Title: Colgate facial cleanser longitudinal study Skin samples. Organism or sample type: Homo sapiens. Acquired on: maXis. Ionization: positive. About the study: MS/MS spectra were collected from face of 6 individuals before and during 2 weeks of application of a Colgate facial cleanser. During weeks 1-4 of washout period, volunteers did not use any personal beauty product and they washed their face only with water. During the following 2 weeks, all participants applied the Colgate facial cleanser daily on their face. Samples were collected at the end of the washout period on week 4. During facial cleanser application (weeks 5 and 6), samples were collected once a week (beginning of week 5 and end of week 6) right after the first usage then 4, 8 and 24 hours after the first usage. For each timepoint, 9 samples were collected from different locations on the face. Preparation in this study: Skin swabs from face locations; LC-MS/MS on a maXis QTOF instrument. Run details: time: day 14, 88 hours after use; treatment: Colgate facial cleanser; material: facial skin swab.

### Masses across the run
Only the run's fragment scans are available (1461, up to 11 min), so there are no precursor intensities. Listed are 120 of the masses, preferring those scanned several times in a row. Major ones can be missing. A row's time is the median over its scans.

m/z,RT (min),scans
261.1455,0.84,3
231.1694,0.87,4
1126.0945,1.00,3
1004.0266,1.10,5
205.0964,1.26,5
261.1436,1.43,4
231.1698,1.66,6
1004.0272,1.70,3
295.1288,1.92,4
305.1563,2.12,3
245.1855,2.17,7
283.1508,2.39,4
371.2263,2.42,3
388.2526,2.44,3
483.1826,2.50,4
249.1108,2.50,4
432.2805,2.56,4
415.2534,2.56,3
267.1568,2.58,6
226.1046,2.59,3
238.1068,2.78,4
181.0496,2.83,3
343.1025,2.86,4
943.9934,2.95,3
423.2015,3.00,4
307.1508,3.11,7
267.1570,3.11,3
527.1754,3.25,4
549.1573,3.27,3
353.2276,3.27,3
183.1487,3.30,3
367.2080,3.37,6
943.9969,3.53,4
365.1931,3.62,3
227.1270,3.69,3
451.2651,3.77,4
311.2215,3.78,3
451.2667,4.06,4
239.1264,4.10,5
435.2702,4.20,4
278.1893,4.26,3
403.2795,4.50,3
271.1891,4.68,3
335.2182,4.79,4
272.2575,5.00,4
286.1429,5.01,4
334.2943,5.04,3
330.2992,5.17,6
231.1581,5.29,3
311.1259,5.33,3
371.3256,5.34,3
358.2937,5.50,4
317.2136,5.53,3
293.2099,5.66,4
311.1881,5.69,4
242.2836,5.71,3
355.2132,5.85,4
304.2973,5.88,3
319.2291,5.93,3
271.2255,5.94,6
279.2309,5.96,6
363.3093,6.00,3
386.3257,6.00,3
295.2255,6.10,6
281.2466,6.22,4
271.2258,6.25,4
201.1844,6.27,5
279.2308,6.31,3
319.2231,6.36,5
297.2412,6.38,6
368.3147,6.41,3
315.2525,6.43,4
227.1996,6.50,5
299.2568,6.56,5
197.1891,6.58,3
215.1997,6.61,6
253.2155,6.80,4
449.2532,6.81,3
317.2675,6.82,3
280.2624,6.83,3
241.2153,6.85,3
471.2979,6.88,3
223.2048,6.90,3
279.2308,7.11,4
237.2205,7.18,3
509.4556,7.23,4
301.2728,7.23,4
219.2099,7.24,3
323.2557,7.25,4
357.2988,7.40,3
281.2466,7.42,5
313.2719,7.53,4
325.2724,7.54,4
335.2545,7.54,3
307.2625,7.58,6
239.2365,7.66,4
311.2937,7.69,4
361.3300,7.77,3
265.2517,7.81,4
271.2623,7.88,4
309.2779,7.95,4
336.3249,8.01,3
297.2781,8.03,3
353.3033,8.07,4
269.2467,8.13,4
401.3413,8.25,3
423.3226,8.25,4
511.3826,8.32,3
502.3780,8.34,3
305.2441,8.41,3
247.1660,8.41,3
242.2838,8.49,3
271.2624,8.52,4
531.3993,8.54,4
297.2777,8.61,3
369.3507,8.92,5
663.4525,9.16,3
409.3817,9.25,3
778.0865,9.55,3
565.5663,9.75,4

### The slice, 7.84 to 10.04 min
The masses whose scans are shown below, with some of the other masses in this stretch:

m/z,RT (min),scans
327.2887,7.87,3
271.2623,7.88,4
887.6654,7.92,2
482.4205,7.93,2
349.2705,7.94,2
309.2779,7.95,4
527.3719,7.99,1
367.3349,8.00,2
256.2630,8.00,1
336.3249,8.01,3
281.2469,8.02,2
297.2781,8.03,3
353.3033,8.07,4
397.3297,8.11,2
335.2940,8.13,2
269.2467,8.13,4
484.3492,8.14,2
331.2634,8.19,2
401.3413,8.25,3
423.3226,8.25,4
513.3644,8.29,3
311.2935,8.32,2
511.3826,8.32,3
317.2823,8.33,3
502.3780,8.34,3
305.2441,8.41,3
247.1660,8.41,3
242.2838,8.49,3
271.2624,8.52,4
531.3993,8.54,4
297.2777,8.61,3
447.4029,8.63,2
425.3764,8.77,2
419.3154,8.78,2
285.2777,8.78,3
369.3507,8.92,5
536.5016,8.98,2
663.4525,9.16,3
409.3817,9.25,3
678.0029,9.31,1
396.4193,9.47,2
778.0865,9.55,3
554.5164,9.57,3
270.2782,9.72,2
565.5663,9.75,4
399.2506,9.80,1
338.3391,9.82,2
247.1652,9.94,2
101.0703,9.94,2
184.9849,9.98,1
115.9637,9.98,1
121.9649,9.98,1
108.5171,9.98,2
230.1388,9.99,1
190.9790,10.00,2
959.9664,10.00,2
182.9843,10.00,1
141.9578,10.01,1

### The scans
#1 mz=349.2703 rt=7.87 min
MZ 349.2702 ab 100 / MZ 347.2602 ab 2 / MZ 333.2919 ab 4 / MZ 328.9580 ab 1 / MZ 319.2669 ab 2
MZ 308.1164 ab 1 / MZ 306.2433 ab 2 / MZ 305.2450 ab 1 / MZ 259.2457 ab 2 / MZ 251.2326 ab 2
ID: Ion formula probably C22H37O3+. A better scan would help confirm this.

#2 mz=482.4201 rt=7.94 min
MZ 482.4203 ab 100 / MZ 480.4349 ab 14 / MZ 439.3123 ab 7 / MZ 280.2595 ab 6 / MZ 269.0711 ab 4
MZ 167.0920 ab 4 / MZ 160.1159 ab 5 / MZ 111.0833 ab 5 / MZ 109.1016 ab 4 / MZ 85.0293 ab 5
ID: By mass alone: 109.1016 C8H13+, 85.0293 C4H5O2+.

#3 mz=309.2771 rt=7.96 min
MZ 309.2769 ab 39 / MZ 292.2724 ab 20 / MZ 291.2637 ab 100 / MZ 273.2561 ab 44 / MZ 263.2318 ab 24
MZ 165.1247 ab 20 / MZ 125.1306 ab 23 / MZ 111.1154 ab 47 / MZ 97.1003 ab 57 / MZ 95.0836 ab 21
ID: Composition C20H37O2+; not identified further. A better scan would help confirm this.

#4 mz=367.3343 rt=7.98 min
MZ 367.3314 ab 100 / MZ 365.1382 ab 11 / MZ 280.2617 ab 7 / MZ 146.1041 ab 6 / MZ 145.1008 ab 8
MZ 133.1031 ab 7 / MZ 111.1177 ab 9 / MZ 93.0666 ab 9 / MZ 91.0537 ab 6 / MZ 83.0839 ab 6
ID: By mass alone: 145.1008 C11H13+, 111.1177 C8H15+, 91.0537 C7H7+.

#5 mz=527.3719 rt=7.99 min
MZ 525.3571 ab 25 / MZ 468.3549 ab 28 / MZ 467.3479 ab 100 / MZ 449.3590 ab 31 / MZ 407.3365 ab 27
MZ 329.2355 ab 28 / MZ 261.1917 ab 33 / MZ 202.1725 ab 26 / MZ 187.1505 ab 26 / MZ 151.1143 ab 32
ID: Ion formula probably C33H51O5+. A better scan would help confirm this. Much of the strong signal is not assigned to this ion.

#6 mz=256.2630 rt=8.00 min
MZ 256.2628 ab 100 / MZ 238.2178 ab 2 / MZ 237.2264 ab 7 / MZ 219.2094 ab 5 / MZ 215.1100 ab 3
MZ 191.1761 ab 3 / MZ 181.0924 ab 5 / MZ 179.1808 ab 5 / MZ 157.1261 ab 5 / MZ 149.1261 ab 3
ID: Ion formula probably C16H34NO+.

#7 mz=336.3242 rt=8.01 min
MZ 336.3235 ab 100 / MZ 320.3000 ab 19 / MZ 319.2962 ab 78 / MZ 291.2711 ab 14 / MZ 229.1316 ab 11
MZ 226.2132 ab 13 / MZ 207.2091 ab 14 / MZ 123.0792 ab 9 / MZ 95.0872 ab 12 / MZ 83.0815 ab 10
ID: Ion formula probably C22H42NO+.

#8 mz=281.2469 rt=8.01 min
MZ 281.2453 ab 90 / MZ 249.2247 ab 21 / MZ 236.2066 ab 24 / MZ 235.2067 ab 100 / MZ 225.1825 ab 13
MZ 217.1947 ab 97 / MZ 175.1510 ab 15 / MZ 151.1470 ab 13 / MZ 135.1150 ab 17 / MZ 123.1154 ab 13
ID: Likely the lipid FA 16:2 ethyl ester (C18H32O2, [M+H]+). Estimated probability 0.75.
Assigned peaks:
- 281.2453: C18H33O2+ (precursor)
- 235.2067: C16H27O+
- 217.1947: C16H25+
- 151.1470: C11H19+
- 123.1154: C9H15+

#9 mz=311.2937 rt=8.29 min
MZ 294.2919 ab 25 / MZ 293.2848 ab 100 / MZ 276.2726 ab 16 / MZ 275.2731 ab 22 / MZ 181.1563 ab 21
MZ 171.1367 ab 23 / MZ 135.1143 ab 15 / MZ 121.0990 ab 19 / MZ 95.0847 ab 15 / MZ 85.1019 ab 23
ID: Composition C20H39O2+; not identified further. Estimated probability 1.00.
Assigned peaks:
- 293.2848: C20H37O+
- 275.2731: C20H35+
- 171.1367: C10H19O2+
- 95.0847: C7H11+
- 85.1019: C6H13+

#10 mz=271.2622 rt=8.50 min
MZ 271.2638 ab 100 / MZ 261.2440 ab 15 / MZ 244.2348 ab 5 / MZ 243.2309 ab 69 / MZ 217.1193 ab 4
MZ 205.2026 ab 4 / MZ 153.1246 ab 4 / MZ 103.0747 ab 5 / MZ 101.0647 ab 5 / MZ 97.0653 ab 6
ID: Composition C17H35O2+; not identified further. Estimated probability 1.00. Likely class: Fatty Acyls. May be an in-source fragment.
Assigned peaks:
- 271.2638: C17H35O2+ (precursor)
- 243.2309: C15H31O2+
- 103.0747: C5H11O2+
- 97.0653: C6H9O+

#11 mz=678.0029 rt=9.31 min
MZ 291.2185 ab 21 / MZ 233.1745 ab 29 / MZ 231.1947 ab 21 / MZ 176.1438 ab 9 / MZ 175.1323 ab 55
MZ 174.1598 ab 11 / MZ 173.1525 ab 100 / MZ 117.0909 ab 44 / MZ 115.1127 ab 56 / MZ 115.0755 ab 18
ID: By mass alone: 174.1598 C8H20N3O+, 115.1127 C7H15O+.

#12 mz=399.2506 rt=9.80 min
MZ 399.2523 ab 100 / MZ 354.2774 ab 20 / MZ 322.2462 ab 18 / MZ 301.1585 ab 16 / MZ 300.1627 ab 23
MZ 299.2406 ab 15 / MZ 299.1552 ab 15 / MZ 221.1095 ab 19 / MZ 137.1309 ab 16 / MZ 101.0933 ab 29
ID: Ion formula probably C18H40O7P+. A better scan would help confirm this.

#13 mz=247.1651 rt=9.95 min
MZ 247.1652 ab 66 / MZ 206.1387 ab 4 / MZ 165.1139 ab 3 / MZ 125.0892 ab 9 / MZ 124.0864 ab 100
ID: Composition C12H19N6+; not identified further. A better scan would help confirm this. Estimated probability 0.91.
Assigned peaks:
- 247.1652: C12H19N6+ (precursor)
- 124.0864: C6H10N3+

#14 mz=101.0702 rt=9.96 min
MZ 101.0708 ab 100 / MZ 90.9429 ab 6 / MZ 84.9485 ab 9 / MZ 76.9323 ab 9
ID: Ion formula probably C4H9N2O+.

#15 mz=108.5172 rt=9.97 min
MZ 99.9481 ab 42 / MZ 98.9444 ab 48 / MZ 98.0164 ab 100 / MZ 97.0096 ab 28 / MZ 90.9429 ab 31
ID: Likely inorganic or metal-containing ion. A better scan would help confirm this. Estimated probability 0.77.

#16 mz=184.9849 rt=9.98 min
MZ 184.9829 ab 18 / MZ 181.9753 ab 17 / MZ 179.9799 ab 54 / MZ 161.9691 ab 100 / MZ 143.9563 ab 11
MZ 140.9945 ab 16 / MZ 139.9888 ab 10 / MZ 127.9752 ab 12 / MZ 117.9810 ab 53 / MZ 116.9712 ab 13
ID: Likely inorganic or metal-containing ion. Estimated probability 0.80.

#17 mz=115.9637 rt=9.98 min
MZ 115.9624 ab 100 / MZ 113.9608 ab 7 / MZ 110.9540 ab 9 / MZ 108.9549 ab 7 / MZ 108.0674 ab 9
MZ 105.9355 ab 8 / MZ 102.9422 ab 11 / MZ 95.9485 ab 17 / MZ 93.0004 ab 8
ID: Likely inorganic or metal-containing ion. A better scan would help confirm this. Estimated probability 0.76.

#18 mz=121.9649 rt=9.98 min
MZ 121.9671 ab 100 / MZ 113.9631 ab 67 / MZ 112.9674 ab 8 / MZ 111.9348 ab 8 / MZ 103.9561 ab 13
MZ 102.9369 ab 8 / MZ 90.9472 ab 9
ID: Likely inorganic or metal-containing ion. A better scan would help confirm this. Estimated probability 0.52.

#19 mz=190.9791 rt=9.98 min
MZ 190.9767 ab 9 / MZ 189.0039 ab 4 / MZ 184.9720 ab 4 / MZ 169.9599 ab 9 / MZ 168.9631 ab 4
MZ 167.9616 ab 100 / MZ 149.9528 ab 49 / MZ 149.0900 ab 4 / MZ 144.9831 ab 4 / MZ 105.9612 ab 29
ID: Likely inorganic or metal-containing ion. Estimated probability 0.80.

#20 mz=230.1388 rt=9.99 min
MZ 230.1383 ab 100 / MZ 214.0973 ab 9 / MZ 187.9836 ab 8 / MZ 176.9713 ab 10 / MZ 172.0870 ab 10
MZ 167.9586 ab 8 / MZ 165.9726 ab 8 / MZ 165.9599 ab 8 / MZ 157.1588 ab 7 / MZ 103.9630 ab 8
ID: Ion formula probably C12H16N5+. This ion alone may not settle the call.

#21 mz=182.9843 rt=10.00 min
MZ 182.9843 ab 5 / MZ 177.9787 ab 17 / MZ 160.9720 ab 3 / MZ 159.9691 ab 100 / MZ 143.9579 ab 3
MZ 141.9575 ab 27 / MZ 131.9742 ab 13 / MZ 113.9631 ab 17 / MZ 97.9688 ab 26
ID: Likely inorganic or metal-containing ion. Estimated probability 0.80.

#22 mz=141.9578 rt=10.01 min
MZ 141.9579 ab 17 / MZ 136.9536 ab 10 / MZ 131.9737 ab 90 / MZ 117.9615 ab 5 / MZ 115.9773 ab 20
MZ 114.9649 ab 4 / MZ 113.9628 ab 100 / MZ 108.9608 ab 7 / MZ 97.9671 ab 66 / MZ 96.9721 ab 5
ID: Likely inorganic or metal-containing ion. Estimated probability 0.80.

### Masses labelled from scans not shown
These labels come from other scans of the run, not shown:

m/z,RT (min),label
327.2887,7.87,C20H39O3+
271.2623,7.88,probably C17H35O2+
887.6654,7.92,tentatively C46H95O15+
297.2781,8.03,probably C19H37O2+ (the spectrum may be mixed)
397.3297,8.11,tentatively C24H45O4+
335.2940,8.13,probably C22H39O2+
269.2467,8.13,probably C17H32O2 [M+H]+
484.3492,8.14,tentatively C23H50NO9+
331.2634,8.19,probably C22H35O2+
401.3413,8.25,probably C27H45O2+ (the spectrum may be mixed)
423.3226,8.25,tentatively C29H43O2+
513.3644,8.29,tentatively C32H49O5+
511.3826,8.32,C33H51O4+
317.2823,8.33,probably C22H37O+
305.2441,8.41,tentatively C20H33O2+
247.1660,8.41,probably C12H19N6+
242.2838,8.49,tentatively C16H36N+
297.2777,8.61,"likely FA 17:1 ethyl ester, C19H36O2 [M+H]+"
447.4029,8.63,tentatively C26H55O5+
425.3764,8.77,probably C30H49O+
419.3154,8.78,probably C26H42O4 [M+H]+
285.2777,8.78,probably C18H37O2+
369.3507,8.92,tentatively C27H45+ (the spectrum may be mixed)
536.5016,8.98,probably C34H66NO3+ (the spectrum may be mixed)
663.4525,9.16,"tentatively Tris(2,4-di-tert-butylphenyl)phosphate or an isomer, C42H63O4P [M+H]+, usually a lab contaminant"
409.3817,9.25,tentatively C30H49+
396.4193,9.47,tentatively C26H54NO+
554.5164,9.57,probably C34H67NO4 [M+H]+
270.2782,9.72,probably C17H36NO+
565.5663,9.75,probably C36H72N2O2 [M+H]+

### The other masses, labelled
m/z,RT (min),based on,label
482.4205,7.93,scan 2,no label
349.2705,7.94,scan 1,tentatively C22H37O3+
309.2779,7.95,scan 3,probably C20H37O2+
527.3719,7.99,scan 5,tentatively C33H51O5+ (the spectrum may be mixed)
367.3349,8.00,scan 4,no label
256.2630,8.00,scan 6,tentatively C16H34NO+
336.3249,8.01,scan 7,tentatively C22H42NO+
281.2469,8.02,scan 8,"likely FA 16:2 ethyl ester, C18H32O2 [M+H]+"
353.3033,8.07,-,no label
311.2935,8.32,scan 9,C20H39O2+
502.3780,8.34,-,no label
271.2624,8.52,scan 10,C17H35O2+
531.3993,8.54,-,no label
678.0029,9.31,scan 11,no label
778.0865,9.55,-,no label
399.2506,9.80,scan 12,tentatively C18H40O7P+
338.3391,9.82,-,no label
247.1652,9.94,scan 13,probably C12H19N6+
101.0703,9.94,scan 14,tentatively C4H9N2O+
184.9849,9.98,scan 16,probably an inorganic or metal-containing ion
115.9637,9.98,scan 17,probably an inorganic or metal-containing ion
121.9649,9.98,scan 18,probably an inorganic or metal-containing ion
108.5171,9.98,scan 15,probably an inorganic or metal-containing ion
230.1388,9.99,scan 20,tentatively C12H16N5+
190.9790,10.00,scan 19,probably an inorganic or metal-containing ion
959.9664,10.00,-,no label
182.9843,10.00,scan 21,probably an inorganic or metal-containing ion
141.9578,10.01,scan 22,probably an inorganic or metal-containing ion